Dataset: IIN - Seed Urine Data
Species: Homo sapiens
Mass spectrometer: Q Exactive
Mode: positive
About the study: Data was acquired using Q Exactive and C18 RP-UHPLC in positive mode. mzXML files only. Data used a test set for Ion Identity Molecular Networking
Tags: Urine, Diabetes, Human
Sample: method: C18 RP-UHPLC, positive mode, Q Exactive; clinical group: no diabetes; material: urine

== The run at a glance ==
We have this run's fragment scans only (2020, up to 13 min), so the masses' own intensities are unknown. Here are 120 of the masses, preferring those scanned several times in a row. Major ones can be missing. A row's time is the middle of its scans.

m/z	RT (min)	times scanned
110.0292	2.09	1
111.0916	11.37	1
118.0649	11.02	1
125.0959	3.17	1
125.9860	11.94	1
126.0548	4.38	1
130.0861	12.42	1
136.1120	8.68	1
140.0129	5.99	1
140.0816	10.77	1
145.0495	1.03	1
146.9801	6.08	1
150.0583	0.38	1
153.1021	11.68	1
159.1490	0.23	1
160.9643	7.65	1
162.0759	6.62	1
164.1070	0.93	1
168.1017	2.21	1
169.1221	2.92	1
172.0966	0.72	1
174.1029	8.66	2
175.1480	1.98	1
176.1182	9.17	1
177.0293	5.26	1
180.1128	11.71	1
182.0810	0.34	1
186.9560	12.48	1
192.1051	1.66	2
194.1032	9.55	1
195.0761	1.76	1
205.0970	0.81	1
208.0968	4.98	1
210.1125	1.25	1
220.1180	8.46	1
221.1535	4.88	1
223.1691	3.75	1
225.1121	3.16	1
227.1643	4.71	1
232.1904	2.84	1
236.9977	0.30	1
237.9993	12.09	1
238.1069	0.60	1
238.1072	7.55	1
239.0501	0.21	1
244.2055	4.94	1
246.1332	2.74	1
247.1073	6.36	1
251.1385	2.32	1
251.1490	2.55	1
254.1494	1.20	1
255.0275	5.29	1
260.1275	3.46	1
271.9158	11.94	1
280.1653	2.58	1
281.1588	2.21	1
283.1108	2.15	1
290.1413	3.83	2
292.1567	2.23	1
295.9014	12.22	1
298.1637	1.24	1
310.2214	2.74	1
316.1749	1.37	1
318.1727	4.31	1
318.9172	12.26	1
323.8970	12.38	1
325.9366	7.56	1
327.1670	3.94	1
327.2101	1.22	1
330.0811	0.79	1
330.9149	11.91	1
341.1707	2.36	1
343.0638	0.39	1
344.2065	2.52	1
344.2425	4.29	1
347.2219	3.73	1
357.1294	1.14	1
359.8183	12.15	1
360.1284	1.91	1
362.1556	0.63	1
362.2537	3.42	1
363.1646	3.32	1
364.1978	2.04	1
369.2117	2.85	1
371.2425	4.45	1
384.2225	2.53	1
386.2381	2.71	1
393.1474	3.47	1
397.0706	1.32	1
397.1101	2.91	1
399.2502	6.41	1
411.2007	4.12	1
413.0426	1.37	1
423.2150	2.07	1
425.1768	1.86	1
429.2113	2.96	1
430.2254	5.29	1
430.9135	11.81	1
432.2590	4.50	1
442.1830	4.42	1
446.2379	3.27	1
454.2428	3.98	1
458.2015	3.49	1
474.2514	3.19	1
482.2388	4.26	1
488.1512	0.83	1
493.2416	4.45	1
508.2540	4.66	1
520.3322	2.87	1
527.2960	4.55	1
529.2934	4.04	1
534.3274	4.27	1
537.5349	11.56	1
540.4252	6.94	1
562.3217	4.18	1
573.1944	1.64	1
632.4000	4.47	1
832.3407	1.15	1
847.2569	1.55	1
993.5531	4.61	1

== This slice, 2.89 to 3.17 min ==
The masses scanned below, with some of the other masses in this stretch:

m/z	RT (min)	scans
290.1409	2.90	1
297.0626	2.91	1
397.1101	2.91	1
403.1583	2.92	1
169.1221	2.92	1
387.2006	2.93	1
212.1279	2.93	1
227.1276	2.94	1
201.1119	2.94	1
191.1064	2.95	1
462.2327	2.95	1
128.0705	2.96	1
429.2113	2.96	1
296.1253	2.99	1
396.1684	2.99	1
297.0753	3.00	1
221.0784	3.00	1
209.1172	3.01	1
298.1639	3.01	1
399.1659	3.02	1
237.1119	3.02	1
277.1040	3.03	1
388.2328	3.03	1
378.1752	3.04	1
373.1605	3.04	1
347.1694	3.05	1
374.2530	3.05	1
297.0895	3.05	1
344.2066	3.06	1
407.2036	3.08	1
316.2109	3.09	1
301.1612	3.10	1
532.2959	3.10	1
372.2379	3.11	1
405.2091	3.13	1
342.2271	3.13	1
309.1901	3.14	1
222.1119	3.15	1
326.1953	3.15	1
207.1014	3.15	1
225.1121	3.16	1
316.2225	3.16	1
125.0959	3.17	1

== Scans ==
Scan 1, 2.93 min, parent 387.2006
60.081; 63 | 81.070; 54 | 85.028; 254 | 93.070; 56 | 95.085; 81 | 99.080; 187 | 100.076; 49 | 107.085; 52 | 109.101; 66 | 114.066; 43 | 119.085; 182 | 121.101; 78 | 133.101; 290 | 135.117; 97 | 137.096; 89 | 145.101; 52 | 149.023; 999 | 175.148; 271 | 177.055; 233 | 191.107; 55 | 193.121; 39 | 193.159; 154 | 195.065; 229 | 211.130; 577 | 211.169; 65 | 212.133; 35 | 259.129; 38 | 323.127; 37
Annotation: Small ions: 145.101 C11H13+, 137.096 C9H13O+, 135.117 C10H15+, 133.101 C10H13+, 121.101 C9H13+, 119.085 C9H11+, 109.101 C8H13+, 107.085 C8H11+, 99.080 C6H11O+, 95.085 C7H11+, 93.070 C7H9+, 85.028 C4H5O2+, 81.070 C6H9+, 60.081 C3H10N+.

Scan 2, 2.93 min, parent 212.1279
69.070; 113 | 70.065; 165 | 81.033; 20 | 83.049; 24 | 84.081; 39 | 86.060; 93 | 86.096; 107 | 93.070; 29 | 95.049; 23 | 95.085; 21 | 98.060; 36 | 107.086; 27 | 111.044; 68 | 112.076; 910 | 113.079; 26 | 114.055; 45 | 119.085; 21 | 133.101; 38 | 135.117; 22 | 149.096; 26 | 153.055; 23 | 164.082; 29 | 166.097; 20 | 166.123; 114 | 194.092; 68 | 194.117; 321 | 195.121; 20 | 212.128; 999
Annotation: The ion is C11H18NO3+. Estimated probability 0.99.
Peak formulas, by exact mass:
69.070 C5H9+
70.065 C4H8N+
84.081 C5H10N+
86.060 C4H8NO+
86.096 C5H12N+
111.044 C6H7O2+
112.076 C6H10NO+
114.055 C5H8NO2+
133.101 C10H13+
166.123 C10H16NO+
194.117 C11H16NO2+
212.128 C11H18NO3+ (precursor)

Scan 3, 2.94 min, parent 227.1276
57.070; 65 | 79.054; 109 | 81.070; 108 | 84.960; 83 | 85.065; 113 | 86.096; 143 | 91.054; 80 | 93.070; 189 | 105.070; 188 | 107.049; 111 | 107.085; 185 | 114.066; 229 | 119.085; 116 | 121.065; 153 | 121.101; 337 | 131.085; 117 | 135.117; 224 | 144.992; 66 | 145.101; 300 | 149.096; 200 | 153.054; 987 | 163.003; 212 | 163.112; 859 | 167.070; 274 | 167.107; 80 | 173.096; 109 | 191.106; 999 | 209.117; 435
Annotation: Level 4: C12H19O4+.
Peak formulas, by exact mass:
57.070 C4H9+
79.054 C6H7+
81.070 C6H9+
85.065 C5H9O+
91.054 C7H7+
93.070 C7H9+
105.070 C8H9+
107.049 C7H7O+
107.085 C8H11+
119.085 C9H11+
121.065 C8H9O+
121.101 C9H13+
131.085 C10H11+
135.117 C10H15+
145.101 C11H13+
149.096 C10H13O+
153.054 C8H9O3+
163.112 C11H15O+
167.070 C9H11O3+
167.107 C10H15O2+
173.096 C12H13O+
191.106 C12H15O2+
209.117 C12H17O3+

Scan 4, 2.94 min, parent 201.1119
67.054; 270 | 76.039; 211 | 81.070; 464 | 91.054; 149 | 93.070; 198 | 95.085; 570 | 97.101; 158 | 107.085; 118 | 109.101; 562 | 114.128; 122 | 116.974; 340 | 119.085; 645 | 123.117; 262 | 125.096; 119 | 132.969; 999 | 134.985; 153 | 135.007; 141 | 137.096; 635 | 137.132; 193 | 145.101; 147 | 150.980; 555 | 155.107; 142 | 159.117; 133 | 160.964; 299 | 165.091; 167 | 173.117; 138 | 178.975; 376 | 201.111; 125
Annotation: Likely formula C10H16O4 ([M+H]+, ion C10H17O4+). Estimated probability 0.90.
Peak formulas, by exact mass:
67.054 C5H7+
81.070 C6H9+
91.054 C7H7+
93.070 C7H9+
95.085 C7H11+
97.101 C7H13+
107.085 C8H11+
109.101 C8H13+
119.085 C9H11+
123.117 C9H15+
125.096 C8H13O+
137.096 C9H13O+
155.107 C9H15O2+
165.091 C10H13O2+
173.117 C9H17O3+
201.111 C10H17O4+ (precursor)

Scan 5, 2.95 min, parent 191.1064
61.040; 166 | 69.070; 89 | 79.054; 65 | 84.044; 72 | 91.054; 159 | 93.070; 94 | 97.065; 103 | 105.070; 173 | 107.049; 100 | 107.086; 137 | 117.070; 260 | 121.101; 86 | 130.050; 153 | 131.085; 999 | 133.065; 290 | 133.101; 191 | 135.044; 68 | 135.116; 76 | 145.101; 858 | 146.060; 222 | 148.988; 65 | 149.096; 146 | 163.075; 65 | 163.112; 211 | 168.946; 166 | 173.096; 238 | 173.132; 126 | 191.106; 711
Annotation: The ion is C12H15O2+. Estimated probability 1.00.
Peak formulas, by exact mass:
69.070 C5H9+
79.054 C6H7+
91.054 C7H7+
93.070 C7H9+
97.065 C6H9O+
105.070 C8H9+
107.049 C7H7O+
107.086 C8H11+
117.070 C9H9+
121.101 C9H13+
131.085 C10H11+
133.065 C9H9O+
133.101 C10H13+
135.044 C8H7O2+
135.116 C10H15+
145.101 C11H13+
149.096 C10H13O+
163.075 C10H11O2+
163.112 C11H15O+
173.096 C12H13O+
191.106 C12H15O2+ (precursor)

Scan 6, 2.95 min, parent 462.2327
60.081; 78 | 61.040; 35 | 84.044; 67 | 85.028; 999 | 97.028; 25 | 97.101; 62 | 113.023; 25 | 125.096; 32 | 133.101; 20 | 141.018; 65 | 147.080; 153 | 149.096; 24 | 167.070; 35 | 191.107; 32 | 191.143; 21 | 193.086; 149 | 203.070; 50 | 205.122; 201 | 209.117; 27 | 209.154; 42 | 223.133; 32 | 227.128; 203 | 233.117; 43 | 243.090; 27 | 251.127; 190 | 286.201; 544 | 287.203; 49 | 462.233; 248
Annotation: Likely formula C21H35NO10 ([M+H]+, ion C21H36NO10+). Estimated probability 0.83. Class: Fatty Acyls.
Peak formulas, by exact mass:
60.081 C3H10N+
84.044 C4H6NO+
85.028 C4H5O2+
97.101 C7H13+
141.018 C6H5O4+
147.080 C10H11O+
193.086 C11H13O3+
203.070 C12H11O3+
205.122 C13H17O2+
209.154 C13H21O2+
227.128 C12H19O4+
233.117 C14H17O3+
251.127 C14H19O4+
286.201 C15H28NO4+
462.233 C21H36NO10+ (precursor)

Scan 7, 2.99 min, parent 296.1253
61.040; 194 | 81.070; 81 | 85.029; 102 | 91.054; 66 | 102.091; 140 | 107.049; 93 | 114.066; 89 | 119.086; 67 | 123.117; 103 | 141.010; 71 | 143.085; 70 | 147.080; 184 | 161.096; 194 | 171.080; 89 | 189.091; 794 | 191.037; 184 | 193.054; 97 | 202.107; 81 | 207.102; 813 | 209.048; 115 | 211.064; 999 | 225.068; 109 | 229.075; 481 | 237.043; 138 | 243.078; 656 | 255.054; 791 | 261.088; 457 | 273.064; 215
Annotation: Neutral losses: H2O + NH3 to 261.088. Small ions: 143.085 C11H11+, 123.117 C9H15+, 119.086 C9H11+, 114.066 C4H8N3O+, 107.049 C7H7O+, 102.091 C5H12NO+, 91.054 C7H7+, 85.029 C4H5O2+, 81.070 C6H9+.

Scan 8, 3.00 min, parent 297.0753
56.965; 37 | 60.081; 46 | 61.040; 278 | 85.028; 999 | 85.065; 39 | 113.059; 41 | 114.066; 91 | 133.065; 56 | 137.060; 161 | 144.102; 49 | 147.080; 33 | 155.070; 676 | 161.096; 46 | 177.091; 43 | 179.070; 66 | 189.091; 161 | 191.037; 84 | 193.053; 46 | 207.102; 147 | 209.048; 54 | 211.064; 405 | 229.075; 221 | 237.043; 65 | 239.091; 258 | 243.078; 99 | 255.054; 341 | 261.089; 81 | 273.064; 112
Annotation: Small ions: 155.070 C8H11O3+, 114.066 C4H8N3O+, 85.028 C4H5O2+.

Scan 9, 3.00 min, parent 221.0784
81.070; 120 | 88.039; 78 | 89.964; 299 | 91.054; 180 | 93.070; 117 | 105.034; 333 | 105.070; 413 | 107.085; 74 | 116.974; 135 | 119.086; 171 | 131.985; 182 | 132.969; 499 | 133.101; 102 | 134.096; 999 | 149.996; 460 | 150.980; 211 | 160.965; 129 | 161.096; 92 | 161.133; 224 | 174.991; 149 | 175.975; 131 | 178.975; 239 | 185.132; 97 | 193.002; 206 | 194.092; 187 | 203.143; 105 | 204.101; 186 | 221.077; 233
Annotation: The ion is C10H14NaO4+. Another ion of the same compound would help confirm this. Much of the strong signal is not assigned to this ion.

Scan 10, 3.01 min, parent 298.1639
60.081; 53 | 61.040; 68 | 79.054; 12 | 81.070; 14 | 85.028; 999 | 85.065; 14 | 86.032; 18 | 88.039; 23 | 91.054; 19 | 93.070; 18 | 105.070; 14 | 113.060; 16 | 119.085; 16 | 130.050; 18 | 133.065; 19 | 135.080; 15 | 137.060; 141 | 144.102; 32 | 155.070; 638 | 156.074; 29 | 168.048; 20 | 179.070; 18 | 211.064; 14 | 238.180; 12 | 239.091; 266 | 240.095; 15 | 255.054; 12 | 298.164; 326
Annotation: Ranked ion formulas (unconfirmed): C15H24NO5+, score 0.69. Under C15H24NO5+: peaks explained: 239.091 C12H15O5+, 155.070 C8H11O3+, 137.060 C8H9O2+, 85.028 C4H5O2+, 60.081 C3H10N+. Neutral losses: C3H9N to 239.091.

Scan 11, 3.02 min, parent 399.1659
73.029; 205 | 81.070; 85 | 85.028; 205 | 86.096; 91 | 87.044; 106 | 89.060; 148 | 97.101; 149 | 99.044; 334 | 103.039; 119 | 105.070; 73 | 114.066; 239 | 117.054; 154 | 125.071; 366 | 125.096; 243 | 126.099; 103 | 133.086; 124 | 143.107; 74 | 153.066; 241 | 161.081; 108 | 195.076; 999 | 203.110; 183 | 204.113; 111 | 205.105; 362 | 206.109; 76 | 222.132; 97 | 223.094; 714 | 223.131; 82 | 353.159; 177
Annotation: Ranked ion formulas (unconfirmed): C20H23N4O5+, score 0.68. The first would be C20H22N4O5 as [M+H]+. Under C20H23N4O5+: assigned product ions: 353.159 C19H21N4O3+, 204.113 C11H14N3O+, 195.076 C9H11N2O3+, 161.081 C7H13O4+, 153.066 C7H9N2O2+, 143.107 C8H15O2+, 125.096 C8H13O+, 125.071 C6H9N2O+, 117.054 C5H9O3+, 114.066 C4H8N3O+, 105.070 C8H9+, 103.039 C4H7O3+, 99.044 C5H7O2+, 97.101 C7H13+, 87.044 C4H7O2+, 86.096 C5H12N+, 85.028 C4H5O2+, 81.070 C6H9+, 73.029 C3H5O2+.

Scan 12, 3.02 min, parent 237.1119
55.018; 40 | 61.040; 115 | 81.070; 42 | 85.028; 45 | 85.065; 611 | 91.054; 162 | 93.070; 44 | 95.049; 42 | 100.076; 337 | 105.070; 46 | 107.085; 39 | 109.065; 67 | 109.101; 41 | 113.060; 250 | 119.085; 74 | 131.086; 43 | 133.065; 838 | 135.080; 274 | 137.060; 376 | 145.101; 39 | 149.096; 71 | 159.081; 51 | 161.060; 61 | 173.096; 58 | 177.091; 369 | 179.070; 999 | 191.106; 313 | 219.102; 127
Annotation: Likely formula C13H16O4 ([M+H]+, ion C13H17O4+). Estimated probability 0.79.
Peak formulas, by exact mass:
55.018 C3H3O+
81.070 C6H9+
85.028 C4H5O2+
85.065 C5H9O+
91.054 C7H7+
93.070 C7H9+
95.049 C6H7O+
105.070 C8H9+
109.065 C7H9O+
109.101 C8H13+
113.060 C6H9O2+
119.085 C9H11+
131.086 C10H11+
133.065 C9H9O+
135.080 C9H11O+
137.060 C8H9O2+
149.096 C10H13O+
159.081 C11H11O+
161.060 C10H9O2+
173.096 C12H13O+
177.091 C11H13O2+
179.070 C10H11O3+
191.106 C12H15O2+
219.102 C13H15O3+

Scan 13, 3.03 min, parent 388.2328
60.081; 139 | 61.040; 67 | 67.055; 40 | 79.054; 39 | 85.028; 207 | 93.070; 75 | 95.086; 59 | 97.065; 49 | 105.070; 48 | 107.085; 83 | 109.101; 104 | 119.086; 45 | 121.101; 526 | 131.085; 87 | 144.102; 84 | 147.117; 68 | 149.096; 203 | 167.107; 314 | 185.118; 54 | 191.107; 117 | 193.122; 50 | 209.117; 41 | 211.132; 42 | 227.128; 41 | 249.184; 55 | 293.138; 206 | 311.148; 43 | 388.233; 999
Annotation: A weak lead: CAR 12:2;O3, C19H33NO7, [M+H]+. Estimated probability 0.57.
Peak formulas, by exact mass:
60.081 C3H10N+
67.055 C5H7+
79.054 C6H7+
85.028 C4H5O2+
93.070 C7H9+
95.086 C7H11+
97.065 C6H9O+
105.070 C8H9+
107.085 C8H11+
109.101 C8H13+
119.086 C9H11+
121.101 C9H13+
131.085 C10H11+
144.102 C7H14NO2+
147.117 C11H15+
149.096 C10H13O+
167.107 C10H15O2+
185.118 C10H17O3+
191.107 C12H15O2+
193.122 C12H17O2+
209.117 C12H17O3+
211.132 C12H19O3+
227.128 C12H19O4+
249.184 C16H25O2+
293.138 C16H21O5+
311.148 C16H23O6+
388.233 C19H34NO7+ (precursor)

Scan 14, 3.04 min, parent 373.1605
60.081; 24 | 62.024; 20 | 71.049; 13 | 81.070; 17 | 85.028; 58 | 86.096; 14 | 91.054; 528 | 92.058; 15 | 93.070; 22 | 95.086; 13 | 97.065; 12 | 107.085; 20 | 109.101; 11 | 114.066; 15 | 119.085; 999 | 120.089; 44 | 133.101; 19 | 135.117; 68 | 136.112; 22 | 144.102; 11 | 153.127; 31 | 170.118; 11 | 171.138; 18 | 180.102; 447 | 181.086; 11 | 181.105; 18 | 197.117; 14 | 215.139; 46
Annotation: Ion formula probably C19H26NaO6+. Another ion of the same compound would help confirm this. Estimated probability 0.60.
Peak formulas, by exact mass:
85.028 C4H5O2+
91.054 C7H7+
119.085 C9H11+
135.117 C10H15+

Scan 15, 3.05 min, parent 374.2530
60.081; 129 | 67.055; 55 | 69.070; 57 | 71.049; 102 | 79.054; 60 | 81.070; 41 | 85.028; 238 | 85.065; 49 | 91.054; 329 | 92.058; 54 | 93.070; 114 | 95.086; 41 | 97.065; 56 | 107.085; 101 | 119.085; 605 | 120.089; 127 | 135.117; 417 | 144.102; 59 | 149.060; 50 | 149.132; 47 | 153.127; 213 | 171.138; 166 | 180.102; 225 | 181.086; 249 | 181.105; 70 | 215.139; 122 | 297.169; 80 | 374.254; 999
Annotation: Likely formula C19H35NO6 ([M+H]+, ion C19H36NO6+). Estimated probability 0.73.
Peak formulas, by exact mass:
60.081 C3H10N+
67.055 C5H7+
69.070 C5H9+
71.049 C4H7O+
79.054 C6H7+
81.070 C6H9+
85.028 C4H5O2+
85.065 C5H9O+
91.054 C7H7+
93.070 C7H9+
95.086 C7H11+
97.065 C6H9O+
107.085 C8H11+
119.085 C9H11+
135.117 C10H15+
144.102 C7H14NO2+
149.060 C9H9O2+
149.132 C11H17+
153.127 C10H17O+
171.138 C10H19O2+
180.102 C10H14NO2+
181.086 C10H13O3+
297.169 C16H25O5+
374.254 C19H36NO6+ (precursor)

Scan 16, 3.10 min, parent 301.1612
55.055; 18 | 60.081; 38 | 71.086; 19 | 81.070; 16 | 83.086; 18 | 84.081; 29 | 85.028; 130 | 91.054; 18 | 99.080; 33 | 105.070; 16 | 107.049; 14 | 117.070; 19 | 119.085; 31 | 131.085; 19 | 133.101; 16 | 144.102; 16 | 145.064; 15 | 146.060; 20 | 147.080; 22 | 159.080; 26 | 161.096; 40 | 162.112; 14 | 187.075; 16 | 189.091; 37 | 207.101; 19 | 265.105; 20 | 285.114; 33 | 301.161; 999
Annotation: Small ions: 133.101 C10H13+, 131.085 C10H11+, 119.085 C9H11+, 117.070 C9H9+, 107.049 C7H7O+, 105.070 C8H9+, 99.080 C6H11O+, 91.054 C7H7+, 85.028 C4H5O2+, 84.081 C5H10N+, 83.086 C6H11+, 81.070 C6H9+, 71.086 C5H11+, 60.081 C3H10N+, 55.055 C4H7+.

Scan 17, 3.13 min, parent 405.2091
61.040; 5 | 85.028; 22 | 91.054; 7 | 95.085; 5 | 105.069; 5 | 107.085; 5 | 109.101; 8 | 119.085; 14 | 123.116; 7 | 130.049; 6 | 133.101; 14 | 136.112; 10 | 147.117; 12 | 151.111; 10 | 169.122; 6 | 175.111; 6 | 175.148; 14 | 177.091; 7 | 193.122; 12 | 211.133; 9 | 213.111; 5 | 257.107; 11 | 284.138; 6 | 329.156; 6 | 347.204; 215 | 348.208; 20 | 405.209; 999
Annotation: Small ions: 147.117 C11H15+, 133.101 C10H13+, 119.085 C9H11+, 85.028 C4H5O2+.

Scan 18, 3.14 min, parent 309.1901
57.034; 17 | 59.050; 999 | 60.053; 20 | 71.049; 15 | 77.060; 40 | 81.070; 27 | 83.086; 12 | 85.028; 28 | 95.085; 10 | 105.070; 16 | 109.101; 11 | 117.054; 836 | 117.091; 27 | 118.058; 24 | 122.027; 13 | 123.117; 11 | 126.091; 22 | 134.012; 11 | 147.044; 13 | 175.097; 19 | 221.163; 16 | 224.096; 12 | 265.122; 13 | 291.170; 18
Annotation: Likely formula C14H28O7 ([M+H]+, ion C14H29O7+). Estimated probability 0.87.
Peak formulas, by exact mass:
59.050 C3H7O+
117.054 C5H9O3+
Possible structures for C14H28O7 [M+H]+ (probability):
CC(CO)OCC(C)OCC(C)OCC(C)OCC(=O)O 22%
CC(O)COC(C)COC(C)COC(C)COC(=O)CO (in silico) 7%
none of these 71%

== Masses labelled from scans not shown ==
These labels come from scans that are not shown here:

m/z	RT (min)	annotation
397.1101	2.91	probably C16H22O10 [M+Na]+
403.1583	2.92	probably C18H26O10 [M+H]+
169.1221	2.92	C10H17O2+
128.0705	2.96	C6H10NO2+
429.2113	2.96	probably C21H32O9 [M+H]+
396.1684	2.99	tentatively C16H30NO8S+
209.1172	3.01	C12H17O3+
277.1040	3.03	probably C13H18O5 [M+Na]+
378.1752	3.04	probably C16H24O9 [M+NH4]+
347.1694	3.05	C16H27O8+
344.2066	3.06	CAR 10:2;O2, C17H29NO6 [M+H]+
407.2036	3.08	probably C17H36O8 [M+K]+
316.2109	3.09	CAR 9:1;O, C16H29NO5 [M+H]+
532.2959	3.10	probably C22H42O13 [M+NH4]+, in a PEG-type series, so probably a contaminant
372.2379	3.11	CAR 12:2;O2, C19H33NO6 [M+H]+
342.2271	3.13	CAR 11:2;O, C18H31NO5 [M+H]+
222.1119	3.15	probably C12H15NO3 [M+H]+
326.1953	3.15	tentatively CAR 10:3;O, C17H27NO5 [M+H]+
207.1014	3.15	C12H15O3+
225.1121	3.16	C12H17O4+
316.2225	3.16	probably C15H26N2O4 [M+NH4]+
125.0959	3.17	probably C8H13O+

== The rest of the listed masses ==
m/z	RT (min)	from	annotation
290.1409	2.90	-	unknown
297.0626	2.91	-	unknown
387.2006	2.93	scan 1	unknown
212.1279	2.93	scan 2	C11H18NO3+
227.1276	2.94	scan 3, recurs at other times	C12H19O4+ (perhaps background, or a peak's tail)
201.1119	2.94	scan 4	probably C10H16O4 [M+H]+
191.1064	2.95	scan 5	C12H15O2+
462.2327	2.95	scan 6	probably C21H35NO10 [M+H]+
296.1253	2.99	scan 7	unknown
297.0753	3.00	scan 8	unknown
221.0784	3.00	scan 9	probably C10H14NaO4+ (the spectrum may be mixed)
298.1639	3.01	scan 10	unknown
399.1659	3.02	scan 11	unknown
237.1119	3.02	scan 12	probably C13H16O4 [M+H]+
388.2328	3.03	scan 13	tentatively CAR 12:2;O3, C19H33NO7 [M+H]+
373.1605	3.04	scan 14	tentatively C19H26NaO6+
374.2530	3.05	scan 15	probably C19H35NO6 [M+H]+
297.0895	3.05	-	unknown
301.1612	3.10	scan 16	unknown
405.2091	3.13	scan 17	unknown
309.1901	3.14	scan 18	probably C14H28O7 [M+H]+